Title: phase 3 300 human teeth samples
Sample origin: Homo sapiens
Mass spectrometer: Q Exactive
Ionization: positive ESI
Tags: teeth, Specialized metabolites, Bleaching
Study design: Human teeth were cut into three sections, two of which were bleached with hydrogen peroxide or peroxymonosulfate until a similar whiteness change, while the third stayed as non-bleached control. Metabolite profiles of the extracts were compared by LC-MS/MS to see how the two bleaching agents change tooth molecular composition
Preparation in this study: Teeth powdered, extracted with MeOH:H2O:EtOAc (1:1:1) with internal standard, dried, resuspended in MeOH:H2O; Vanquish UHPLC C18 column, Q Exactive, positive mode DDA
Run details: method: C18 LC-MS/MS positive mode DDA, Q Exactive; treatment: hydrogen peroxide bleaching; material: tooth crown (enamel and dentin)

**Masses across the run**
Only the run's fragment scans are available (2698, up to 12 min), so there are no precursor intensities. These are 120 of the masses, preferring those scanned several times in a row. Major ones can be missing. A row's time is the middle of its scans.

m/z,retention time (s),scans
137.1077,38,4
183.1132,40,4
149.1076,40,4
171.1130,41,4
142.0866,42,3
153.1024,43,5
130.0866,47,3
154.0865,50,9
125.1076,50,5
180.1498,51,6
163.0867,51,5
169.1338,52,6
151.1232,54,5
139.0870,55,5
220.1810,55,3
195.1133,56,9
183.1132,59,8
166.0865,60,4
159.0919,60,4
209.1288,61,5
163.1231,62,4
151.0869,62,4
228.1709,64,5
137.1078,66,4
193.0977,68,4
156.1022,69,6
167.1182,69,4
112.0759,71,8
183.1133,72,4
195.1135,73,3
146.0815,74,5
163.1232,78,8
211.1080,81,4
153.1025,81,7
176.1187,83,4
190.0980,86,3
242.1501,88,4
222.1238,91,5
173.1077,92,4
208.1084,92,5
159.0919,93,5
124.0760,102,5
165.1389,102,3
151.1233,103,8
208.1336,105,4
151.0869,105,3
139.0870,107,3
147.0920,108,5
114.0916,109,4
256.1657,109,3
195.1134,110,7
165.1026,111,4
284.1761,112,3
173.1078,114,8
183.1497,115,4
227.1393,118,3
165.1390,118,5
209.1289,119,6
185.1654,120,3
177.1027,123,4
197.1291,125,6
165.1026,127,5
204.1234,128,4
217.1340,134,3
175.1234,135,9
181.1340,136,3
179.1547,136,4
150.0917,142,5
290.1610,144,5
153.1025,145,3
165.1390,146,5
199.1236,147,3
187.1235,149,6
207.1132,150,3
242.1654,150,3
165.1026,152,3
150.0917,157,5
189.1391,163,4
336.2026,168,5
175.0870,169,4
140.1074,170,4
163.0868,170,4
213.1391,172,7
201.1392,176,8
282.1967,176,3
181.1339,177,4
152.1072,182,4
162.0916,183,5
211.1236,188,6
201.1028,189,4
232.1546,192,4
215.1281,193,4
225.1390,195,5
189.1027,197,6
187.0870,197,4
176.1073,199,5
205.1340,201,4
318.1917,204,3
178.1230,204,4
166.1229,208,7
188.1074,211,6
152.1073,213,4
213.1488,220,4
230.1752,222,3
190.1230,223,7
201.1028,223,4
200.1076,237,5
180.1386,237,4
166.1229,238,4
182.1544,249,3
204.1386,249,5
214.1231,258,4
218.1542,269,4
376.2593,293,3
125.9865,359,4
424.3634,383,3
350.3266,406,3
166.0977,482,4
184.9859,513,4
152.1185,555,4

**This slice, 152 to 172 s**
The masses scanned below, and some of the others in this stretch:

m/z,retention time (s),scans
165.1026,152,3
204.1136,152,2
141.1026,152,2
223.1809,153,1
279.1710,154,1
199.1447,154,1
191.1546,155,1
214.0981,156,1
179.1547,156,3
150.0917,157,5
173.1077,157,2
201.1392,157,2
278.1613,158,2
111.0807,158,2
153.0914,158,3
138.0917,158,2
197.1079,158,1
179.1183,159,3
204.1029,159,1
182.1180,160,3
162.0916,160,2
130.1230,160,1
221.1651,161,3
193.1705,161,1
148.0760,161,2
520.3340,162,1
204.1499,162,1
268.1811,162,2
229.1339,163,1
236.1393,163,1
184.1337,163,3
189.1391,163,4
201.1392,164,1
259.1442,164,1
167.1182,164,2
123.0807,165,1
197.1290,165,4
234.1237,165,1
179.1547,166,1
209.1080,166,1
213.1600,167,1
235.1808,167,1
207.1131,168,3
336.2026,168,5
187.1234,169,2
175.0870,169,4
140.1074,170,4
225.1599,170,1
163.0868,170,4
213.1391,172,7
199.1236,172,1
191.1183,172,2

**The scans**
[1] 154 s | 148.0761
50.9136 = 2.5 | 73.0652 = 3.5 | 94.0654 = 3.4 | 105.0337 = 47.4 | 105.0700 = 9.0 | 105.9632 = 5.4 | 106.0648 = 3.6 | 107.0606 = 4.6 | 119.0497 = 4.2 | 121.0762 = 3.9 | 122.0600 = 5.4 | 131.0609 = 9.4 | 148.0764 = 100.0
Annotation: Ion formula C9H10NO+; adduct and structure open.
Peak assignments: 148.0764 C9H10NO+ precursor | 122.0600 C7H8NO+ (loss of C2H2) | 119.0497 C8H7O+ (loss of CH3N) | 106.0648 C7H8N+ (loss of C2H2O) | 105.0700 C8H9+ (loss of HNCO) | 105.0337 C7H5O+ (loss of C2H5N) | 94.0654 C6H8N+ (loss of C3H2O)

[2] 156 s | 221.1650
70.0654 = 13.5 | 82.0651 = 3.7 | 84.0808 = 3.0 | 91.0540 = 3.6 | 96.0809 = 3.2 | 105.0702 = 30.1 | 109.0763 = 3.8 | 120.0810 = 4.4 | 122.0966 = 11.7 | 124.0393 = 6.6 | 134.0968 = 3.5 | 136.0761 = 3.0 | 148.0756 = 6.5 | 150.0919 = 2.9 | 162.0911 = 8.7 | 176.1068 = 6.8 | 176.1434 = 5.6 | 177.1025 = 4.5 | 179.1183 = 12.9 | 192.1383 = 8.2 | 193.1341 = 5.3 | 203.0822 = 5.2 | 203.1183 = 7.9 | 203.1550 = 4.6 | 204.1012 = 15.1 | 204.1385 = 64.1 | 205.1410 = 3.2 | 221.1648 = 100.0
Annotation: Likely formula C13H20N2O ([M+H]+, ion C13H21N2O+).
Peak assignments: 221.1648 C13H21N2O+ precursor | 204.1385 C13H18NO+ (loss of NH3) | 203.1550 C13H19N2+ (loss of H2O) | 193.1341 C11H17N2O+ (loss of C2H4) | 192.1383 C12H18NO+ (loss of CH3N) | 179.1183 C10H15N2O+ (loss of C3H6) | 177.1025 C10H13N2O+ (loss of C3H8) | 176.1434 C12H18N+ (loss of CH3NO) | 176.1068 C11H14NO+ (loss of C2H7N) | 162.0911 C10H12NO+ (loss of C3H9N) | 150.0919 C9H12NO+ (loss of C4H9N) | 148.0756 C9H10NO+ (loss of C4H11N) | 136.0761 C8H10NO+ (loss of C5H11N) | 134.0968 C9H12N+ (loss of C4H9NO) | 122.0966 C8H12N+ (loss of C5H9NO) | 120.0810 C8H10N+ | 109.0763 C6H9N2+ | 105.0702 C8H9+ | 96.0809 C6H10N+ | 91.0540 C7H7+ | 84.0808 C5H10N+ | 82.0651 C5H8N+ | 70.0654 C4H8N+

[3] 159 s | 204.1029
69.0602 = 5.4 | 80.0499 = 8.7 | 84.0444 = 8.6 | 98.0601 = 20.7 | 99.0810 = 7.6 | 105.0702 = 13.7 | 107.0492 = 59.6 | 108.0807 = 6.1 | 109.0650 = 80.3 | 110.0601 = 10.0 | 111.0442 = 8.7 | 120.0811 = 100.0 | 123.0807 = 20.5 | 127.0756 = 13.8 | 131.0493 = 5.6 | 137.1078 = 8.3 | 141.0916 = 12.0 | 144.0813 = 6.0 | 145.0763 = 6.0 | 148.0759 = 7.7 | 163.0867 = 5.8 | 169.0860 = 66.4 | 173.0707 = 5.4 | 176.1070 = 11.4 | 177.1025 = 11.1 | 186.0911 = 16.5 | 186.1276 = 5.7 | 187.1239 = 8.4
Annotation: Best ion formula, uncertain: C12H14NO2+. A better scan would help confirm this.
Peak assignments: 186.0911 C12H12NO+ (loss of H2O) | 176.1070 C11H14NO+ (loss of CO) | 148.0759 C9H10NO+ (loss of C3H4O) | 144.0813 C10H10N+ (loss of C2H4O2) | 131.0493 C9H7O+ (loss of C3H7NO) | 127.0756 C7H11O2+ (loss of C5H3N) | 123.0807 C8H11O+ (loss of C4H3NO) | 120.0811 C8H10N+ (loss of C4H4O2) | 111.0442 C6H7O2+ (loss of C6H7N) | 110.0601 C6H8NO+ (loss of C6H6O) | 109.0650 C7H9O+ (loss of C5H5NO) | 108.0807 C7H10N+ (loss of C5H4O2) | 107.0492 C7H7O+ (loss of C5H7NO) | 105.0702 C8H9+ (loss of C4H5NO2) | 99.0810 C6H11O+ | 98.0601 C5H8NO+ | 84.0444 C4H6NO+ | 80.0499 C5H6N+

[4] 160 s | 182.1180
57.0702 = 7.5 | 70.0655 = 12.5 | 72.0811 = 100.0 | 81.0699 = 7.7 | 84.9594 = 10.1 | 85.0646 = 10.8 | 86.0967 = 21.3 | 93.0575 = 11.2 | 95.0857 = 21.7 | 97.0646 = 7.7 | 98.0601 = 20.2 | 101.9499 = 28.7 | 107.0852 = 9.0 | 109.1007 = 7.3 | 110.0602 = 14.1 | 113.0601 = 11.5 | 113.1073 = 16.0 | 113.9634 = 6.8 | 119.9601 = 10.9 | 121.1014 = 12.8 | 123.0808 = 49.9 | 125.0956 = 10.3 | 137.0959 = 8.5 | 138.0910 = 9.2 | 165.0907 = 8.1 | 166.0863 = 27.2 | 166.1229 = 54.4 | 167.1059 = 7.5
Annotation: Likely formula C10H15NO2 ([M+H]+, ion C10H16NO2+).
Peak assignments: 166.0863 C9H12NO2+ (loss of CH4) | 165.0907 C10H13O2+ (loss of NH3) | 138.0910 C8H12NO+ (loss of C2H4O) | 137.0959 C9H13O+ (loss of CH3NO) | 125.0956 C8H13O+ (loss of C2H3NO) | 123.0808 C8H11O+ (loss of C2H5NO) | 121.1014 C9H13+ (loss of CH3NO2) | 113.0601 C6H9O2+ (loss of C4H7N) | 110.0602 C6H8NO+ (loss of C4H8O) | 109.1007 C8H13+ (loss of C2H3NO2) | 107.0852 C8H11+ (loss of C2H5NO2) | 98.0601 C5H8NO+ (loss of C5H8O) | 97.0646 C6H9O+ (loss of C4H7NO) | 95.0857 C7H11+ (loss of C3H5NO2) | 93.0575 C6H7N+• | 86.0967 C5H12N+ (loss of C5H4O2) | 85.0646 C5H9O+ (loss of C5H7NO) | 81.0699 C6H9+ | 72.0811 C4H10N+ | 70.0655 C4H8N+ | 57.0702 C4H9+

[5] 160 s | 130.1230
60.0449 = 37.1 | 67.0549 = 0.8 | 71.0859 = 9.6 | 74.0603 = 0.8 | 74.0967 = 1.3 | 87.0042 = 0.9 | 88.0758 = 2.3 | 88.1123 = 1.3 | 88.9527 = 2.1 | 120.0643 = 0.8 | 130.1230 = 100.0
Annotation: Likely formula C7H15NO ([M+H]+, ion C7H16NO+).
Candidates for C7H15NO [M+H]+, with the chance of each: 7% N-pentylacetamide, CCCCCNC(C)=O | 4% N-(3-Methylbutyl)acetamide, CC(=O)NCCC(C)C | 89% not listed
Peak assignments: 130.1230 C7H16NO+ precursor | 88.0758 C4H10NO+ (loss of C3H6) | 71.0859 C5H11+ (loss of C2H5NO) | 60.0449 C2H6NO+ (loss of C5H10)

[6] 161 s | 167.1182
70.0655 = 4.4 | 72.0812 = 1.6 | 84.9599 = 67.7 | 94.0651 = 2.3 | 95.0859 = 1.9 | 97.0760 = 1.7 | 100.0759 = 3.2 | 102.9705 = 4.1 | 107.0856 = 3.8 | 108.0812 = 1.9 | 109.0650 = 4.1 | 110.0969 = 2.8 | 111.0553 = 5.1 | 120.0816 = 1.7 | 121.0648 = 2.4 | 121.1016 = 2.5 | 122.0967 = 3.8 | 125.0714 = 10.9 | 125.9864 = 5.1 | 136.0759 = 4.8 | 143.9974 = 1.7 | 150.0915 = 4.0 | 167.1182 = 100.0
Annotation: Ion formula C9H15N2O+; adduct and structure open.

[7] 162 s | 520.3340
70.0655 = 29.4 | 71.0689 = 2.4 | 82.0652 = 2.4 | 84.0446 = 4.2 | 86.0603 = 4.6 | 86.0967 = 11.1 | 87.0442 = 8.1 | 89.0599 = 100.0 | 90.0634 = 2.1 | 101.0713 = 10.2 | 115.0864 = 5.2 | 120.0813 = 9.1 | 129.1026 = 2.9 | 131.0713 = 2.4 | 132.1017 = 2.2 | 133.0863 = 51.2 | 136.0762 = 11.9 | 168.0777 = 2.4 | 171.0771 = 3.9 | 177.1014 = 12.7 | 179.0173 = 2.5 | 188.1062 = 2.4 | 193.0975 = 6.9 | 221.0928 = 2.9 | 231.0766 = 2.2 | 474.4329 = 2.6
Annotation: Best ion formula, uncertain: C22H50NO12+. Class: Organooxygen compounds.
Peak assignments: 133.0863 C6H13O3+ | 89.0599 C4H9O2+ | 87.0442 C4H7O2+

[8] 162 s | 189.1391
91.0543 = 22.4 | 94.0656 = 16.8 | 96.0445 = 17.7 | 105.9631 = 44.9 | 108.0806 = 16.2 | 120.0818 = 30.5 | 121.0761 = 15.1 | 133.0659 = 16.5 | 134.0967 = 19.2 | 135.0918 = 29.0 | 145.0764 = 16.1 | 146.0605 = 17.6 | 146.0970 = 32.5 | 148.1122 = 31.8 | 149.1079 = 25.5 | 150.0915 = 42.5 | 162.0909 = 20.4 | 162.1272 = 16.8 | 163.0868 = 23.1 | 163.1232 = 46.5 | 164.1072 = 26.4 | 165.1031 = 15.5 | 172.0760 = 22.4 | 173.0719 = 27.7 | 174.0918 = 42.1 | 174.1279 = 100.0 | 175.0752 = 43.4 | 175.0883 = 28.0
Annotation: Best ion formula, uncertain: C12H17N2+.

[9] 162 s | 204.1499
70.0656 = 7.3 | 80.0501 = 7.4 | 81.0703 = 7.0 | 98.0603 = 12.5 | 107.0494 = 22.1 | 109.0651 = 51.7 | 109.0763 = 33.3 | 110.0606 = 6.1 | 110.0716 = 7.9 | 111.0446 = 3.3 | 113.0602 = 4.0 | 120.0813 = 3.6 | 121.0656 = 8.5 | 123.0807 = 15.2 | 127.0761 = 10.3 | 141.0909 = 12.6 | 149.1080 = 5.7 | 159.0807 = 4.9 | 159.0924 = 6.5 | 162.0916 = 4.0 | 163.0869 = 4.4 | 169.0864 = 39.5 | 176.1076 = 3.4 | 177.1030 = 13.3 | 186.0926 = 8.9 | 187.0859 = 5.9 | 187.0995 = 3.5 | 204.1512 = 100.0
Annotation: Mass differences fit C2H7N to 159.0924. Fragments with one fitting formula: 159.0924 C10H11N2+, 149.1080 C9H13N2+, 120.0813 C8H10N+, 110.0716 C5H8N3+, 109.0763 C6H9N2+, 81.0703 C6H9+, 80.0501 C5H6N+, 70.0656 C4H8N+. Commonly read as 110.0716 (histidine immonium), though other structures fit.

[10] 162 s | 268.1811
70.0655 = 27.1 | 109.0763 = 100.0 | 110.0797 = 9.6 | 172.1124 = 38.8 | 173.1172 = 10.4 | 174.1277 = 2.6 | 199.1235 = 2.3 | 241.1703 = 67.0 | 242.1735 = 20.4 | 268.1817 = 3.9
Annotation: Ion formula C17H22N3+; adduct and structure open.
Peak assignments: 268.1817 C17H22N3+ precursor | 241.1703 C16H21N2+ (loss of HCN) | 172.1124 C12H14N+ (loss of C5H8N2) | 109.0763 C6H9N2+ | 70.0655 C4H8N+

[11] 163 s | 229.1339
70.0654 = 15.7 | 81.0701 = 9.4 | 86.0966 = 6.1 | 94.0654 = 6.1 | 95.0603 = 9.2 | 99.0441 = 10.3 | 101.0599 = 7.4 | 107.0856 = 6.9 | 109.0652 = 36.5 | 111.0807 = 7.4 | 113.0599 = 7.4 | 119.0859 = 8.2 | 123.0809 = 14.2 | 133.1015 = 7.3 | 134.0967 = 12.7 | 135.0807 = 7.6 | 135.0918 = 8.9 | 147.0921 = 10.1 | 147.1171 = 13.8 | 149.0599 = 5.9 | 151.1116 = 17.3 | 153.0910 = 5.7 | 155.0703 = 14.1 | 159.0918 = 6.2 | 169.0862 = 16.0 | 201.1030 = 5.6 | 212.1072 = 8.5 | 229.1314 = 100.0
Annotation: Mass differences fit NH3 to 212.1072, C2H4 to 201.1030. Fragments with one fitting formula: 159.0918 C10H11N2+, 147.1171 C11H15+, 147.0921 C9H11N2+, 135.0918 C8H11N2+, 135.0807 C9H11O+, 134.0967 C9H12N+, 133.1015 C10H13+, 123.0809 C8H11O+, 119.0859 C9H11+, 111.0807 C7H11O+, 109.0652 C7H9O+, 107.0856 C8H11+, 95.0603 C5H7N2+, 94.0654 C6H8N+, 81.0701 C6H9+, 70.0654 C4H8N+. Commonly read as 159.0918 (tryptophan immonium), 70.0654 (proline immonium), though other structures fit.

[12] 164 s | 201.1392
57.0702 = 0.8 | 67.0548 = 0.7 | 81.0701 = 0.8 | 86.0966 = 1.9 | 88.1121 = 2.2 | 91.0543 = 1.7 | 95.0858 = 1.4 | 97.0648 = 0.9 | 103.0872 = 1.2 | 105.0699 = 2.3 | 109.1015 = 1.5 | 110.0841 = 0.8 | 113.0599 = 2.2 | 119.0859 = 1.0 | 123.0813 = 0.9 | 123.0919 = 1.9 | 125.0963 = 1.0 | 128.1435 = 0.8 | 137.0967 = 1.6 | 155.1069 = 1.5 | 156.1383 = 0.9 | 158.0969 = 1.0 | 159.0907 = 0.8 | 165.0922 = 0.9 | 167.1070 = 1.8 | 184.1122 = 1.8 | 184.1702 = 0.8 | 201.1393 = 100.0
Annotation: Ion formula C13H17N2+; adduct and structure open.

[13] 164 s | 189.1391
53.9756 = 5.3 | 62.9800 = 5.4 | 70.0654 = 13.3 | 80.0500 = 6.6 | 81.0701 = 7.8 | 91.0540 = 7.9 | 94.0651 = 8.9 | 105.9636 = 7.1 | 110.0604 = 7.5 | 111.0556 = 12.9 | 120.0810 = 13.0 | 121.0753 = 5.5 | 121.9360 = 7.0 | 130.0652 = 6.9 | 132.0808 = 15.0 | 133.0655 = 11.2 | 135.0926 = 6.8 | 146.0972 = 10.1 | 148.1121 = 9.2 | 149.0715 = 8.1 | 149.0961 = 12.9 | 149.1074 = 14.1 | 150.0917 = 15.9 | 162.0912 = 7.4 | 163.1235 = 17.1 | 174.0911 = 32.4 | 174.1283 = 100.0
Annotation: Best ion formula, uncertain: C12H17N2+.

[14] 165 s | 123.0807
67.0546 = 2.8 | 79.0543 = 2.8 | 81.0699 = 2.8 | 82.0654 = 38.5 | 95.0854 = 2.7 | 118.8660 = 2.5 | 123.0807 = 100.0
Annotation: Ion formula C8H11O+; adduct and structure open.

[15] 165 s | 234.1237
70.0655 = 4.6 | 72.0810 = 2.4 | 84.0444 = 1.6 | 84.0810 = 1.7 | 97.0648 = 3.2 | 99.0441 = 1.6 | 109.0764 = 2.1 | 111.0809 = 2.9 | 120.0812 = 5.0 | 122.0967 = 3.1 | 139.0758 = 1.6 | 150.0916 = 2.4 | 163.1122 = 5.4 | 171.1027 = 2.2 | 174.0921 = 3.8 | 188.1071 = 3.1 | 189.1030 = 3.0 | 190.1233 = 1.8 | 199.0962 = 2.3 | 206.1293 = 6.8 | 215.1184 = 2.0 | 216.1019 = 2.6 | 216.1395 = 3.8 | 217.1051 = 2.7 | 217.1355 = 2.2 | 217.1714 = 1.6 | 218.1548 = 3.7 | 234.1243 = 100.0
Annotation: Best ion formula, uncertain: C12H16N3O2+. A better scan would help confirm this.
Peak assignments: 234.1243 C12H16N3O2+ precursor | 206.1293 C11H16N3O+ (loss of CO) | 189.1030 C11H13N2O+ (loss of CH3NO) | 174.0921 C11H12NO+ (loss of CH4N2O) | 163.1122 C11H15O+ (loss of CHN3O) | 150.0916 C9H12NO+ (loss of C3H4N2O) | 139.0758 C8H11O2+ (loss of C4H5N3) | 122.0967 C8H12N+ | 120.0812 C8H10N+ | 111.0809 C7H11O+ | 109.0764 C6H9N2+ | 99.0441 C5H7O2+ | 97.0648 C6H9O+ | 84.0810 C5H10N+ | 84.0444 C4H6NO+ | 72.0810 C4H10N+ | 70.0655 C4H8N+

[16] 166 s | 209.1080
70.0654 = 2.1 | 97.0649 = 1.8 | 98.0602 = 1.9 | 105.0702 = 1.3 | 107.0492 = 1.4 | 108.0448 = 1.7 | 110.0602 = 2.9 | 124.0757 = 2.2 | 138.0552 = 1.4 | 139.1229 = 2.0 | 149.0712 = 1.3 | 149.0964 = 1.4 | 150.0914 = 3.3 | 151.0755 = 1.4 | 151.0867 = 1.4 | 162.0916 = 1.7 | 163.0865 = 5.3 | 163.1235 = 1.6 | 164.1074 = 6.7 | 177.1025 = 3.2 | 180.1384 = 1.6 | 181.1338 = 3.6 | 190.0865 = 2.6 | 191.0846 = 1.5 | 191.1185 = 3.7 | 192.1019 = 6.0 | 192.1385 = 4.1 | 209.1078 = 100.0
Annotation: Fragments with one fitting formula: 105.0702 C8H9+, 70.0654 C4H8N+. Commonly read as 70.0654 (proline immonium), though other structures fit.

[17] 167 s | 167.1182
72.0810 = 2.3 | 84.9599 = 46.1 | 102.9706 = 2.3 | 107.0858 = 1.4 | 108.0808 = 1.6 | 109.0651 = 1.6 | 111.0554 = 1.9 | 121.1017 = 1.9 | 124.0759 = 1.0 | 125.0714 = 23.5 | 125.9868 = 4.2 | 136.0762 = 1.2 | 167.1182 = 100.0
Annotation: Ion formula C9H15N2O+; adduct and structure open.

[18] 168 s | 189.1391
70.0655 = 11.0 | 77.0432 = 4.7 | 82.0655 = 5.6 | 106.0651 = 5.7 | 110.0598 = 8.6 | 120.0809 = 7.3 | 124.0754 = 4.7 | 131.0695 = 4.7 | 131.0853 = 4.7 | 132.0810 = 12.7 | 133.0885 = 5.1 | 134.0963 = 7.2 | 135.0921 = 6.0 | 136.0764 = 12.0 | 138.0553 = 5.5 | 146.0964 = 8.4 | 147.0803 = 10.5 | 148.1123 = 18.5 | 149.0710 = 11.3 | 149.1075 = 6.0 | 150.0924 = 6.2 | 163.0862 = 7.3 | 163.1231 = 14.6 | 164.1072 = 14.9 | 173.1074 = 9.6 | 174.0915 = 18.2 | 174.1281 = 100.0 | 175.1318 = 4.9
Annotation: Best ion formula, uncertain: C12H17N2+.

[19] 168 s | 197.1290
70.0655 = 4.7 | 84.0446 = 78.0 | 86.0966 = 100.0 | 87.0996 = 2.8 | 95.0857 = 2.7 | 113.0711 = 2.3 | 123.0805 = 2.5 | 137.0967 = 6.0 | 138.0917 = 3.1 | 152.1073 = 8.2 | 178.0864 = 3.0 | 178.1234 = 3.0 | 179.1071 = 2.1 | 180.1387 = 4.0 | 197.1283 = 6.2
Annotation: Ion formula C10H17N2O2+; adduct and structure open. Class: Carboxylic acids and derivatives.
Candidates, with the chance of each: 6% N-(2-hydroxy-3-methylbutyl)-5-oxopyrrolidine-2-carboxamide, CC(C)C(O)CNC(=O)C1CCC(=O)N1 as [M+H-H2O]+ | 6% Fasoracetam, O=C1CCC(C(=O)N2CCCCC2)N1 as [M+H]+ | 3% N-(3-hydroxypentyl)-5-oxopyrrolidine-2-carboxamide, CCC(O)CCNC(=O)C1CCC(=O)N1 as [M+H-H2O]+ | 85% not listed
Peak assignments: 197.1283 C10H17N2O2+ precursor | 152.1073 C9H14NO+ (loss of CH3NO) | 137.0967 C9H13O+ (loss of CH4N2O) | 86.0966 C5H12N+ | 84.0446 C4H6NO+ | 70.0655 C4H8N+

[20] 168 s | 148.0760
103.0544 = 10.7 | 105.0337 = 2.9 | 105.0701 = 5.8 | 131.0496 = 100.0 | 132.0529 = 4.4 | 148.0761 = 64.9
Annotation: Ion formula C9H10NO+; adduct and structure open. Class: Cinnamic acids and derivatives.
Peak assignments: 148.0761 C9H10NO+ precursor | 131.0496 C9H7O+ (loss of NH3) | 105.0701 C8H9+ (loss of HNCO) | 103.0544 C8H7+ (loss of CH3NO)

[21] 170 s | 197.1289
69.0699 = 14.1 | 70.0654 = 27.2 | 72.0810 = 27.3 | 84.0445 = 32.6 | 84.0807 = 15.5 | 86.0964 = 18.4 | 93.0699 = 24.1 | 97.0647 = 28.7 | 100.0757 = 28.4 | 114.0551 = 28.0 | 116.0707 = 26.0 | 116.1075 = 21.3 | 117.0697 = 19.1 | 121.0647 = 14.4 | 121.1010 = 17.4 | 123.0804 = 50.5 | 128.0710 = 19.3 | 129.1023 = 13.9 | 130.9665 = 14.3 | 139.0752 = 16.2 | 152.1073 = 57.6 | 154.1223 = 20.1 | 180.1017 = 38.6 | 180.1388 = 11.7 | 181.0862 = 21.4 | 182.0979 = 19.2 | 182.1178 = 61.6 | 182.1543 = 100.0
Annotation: Best ion formula, uncertain: C10H17N2O2+.
Peak assignments: 180.1017 C10H14NO2+ (loss of NH3) | 154.1223 C9H16NO+ (loss of HNCO) | 152.1073 C9H14NO+ (loss of CH3NO) | 139.0752 C8H11O2+ (loss of C2H6N2) | 129.1023 C6H13N2O+ (loss of C4H4O) | 128.0710 C6H10NO2+ (loss of C4H7N) | 123.0804 C8H11O+ (loss of C2H6N2O) | 121.1010 C9H13+ (loss of CH4N2O2) | 121.0647 C8H9O+ (loss of C2H8N2O) | 117.0697 C9H9+ | 116.1075 C6H14NO+ (loss of C4H3NO) | 116.0707 C5H10NO2+ (loss of C5H7N) | 114.0551 C5H8NO2+ (loss of C5H9N) | 100.0757 C5H10NO+ (loss of C5H7NO) | 97.0647 C6H9O+ | 93.0699 C7H9+ | 86.0964 C5H12N+ | 84.0807 C5H10N+ | 84.0445 C4H6NO+ | 72.0810 C4H10N+ | 70.0654 C4H8N+ | 69.0699 C5H9+

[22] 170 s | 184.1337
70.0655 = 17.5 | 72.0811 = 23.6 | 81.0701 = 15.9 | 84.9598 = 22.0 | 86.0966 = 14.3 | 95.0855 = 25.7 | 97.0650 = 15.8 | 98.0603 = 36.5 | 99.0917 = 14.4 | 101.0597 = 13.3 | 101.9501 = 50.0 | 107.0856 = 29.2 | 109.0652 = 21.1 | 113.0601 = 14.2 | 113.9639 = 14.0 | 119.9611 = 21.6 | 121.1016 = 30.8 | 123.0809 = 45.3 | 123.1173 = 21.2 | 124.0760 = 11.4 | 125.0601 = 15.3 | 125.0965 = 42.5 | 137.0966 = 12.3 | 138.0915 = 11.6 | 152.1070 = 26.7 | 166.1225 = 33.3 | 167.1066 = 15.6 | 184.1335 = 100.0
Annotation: Ion formula C10H18NO2+; adduct and structure open.
Peak assignments: 184.1335 C10H18NO2+ precursor | 167.1066 C10H15O2+ (loss of NH3) | 166.1225 C10H16NO+ (loss of H2O) | 152.1070 C9H14NO+ (loss of CH4O) | 138.0915 C8H12NO+ (loss of C2H6O) | 137.0966 C9H13O+ (loss of CH5NO) | 125.0965 C8H13O+ (loss of C2H5NO) | 125.0601 C7H9O2+ (loss of C3H9N) | 124.0760 C7H10NO+ (loss of C3H8O) | 123.1173 C9H15+ (loss of CH3NO2) | 123.0809 C8H11O+ (loss of C2H7NO) | 121.1016 C9H13+ (loss of CH5NO2) | 113.0601 C6H9O2+ (loss of C4H9N) | 109.0652 C7H9O+ (loss of C3H9NO) | 107.0856 C8H11+ (loss of C2H7NO2) | 101.0597 C5H9O2+ (loss of C5H9N) | 98.0603 C5H8NO+ (loss of C5H10O) | 97.0650 C6H9O+ (loss of C4H9NO) | 95.0855 C7H11+ (loss of C3H7NO2) | 86.0966 C5H12N+ (loss of C5H6O2) | 81.0701 C6H9+ | 72.0811 C4H10N+ | 70.0655 C4H8N+

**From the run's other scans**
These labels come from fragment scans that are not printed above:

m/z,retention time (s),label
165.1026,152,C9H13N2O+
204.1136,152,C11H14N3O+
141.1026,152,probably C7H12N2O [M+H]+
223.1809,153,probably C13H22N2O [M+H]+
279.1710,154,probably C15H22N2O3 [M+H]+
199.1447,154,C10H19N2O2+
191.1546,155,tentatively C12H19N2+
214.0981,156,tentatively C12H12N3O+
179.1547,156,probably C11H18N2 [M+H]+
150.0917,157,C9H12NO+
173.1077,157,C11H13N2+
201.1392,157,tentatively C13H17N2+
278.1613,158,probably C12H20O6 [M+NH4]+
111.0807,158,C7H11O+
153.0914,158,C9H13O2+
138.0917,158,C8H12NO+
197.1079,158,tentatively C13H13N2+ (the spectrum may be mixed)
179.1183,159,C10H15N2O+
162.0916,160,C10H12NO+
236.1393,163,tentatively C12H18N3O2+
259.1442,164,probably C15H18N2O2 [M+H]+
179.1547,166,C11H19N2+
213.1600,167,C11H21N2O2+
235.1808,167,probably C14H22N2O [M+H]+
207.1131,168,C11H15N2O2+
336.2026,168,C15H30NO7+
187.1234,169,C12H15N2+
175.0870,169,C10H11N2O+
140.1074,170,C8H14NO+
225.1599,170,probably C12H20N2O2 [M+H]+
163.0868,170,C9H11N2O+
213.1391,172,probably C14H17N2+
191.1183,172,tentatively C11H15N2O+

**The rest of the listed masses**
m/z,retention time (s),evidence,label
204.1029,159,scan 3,tentatively C12H14NO2+
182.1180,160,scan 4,probably C10H15NO2 [M+H]+
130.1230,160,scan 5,probably C7H15NO [M+H]+
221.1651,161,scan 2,probably C13H20N2O [M+H]+
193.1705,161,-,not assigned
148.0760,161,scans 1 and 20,C9H10NO+
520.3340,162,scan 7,tentatively C22H50NO12+
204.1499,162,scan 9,not assigned
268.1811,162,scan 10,C17H22N3+
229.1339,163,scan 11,not assigned
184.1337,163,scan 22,C10H18NO2+
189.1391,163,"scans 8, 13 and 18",tentatively C12H17N2+
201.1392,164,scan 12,probably C13H17N2+
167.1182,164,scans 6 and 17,probably C9H15N2O+
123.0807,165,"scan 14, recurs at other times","probably C8H11O+ (perhaps background, or a peak's tail)"
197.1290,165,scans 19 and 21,C10H17N2O2+
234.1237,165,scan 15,tentatively C12H16N3O2+
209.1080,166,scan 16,not assigned
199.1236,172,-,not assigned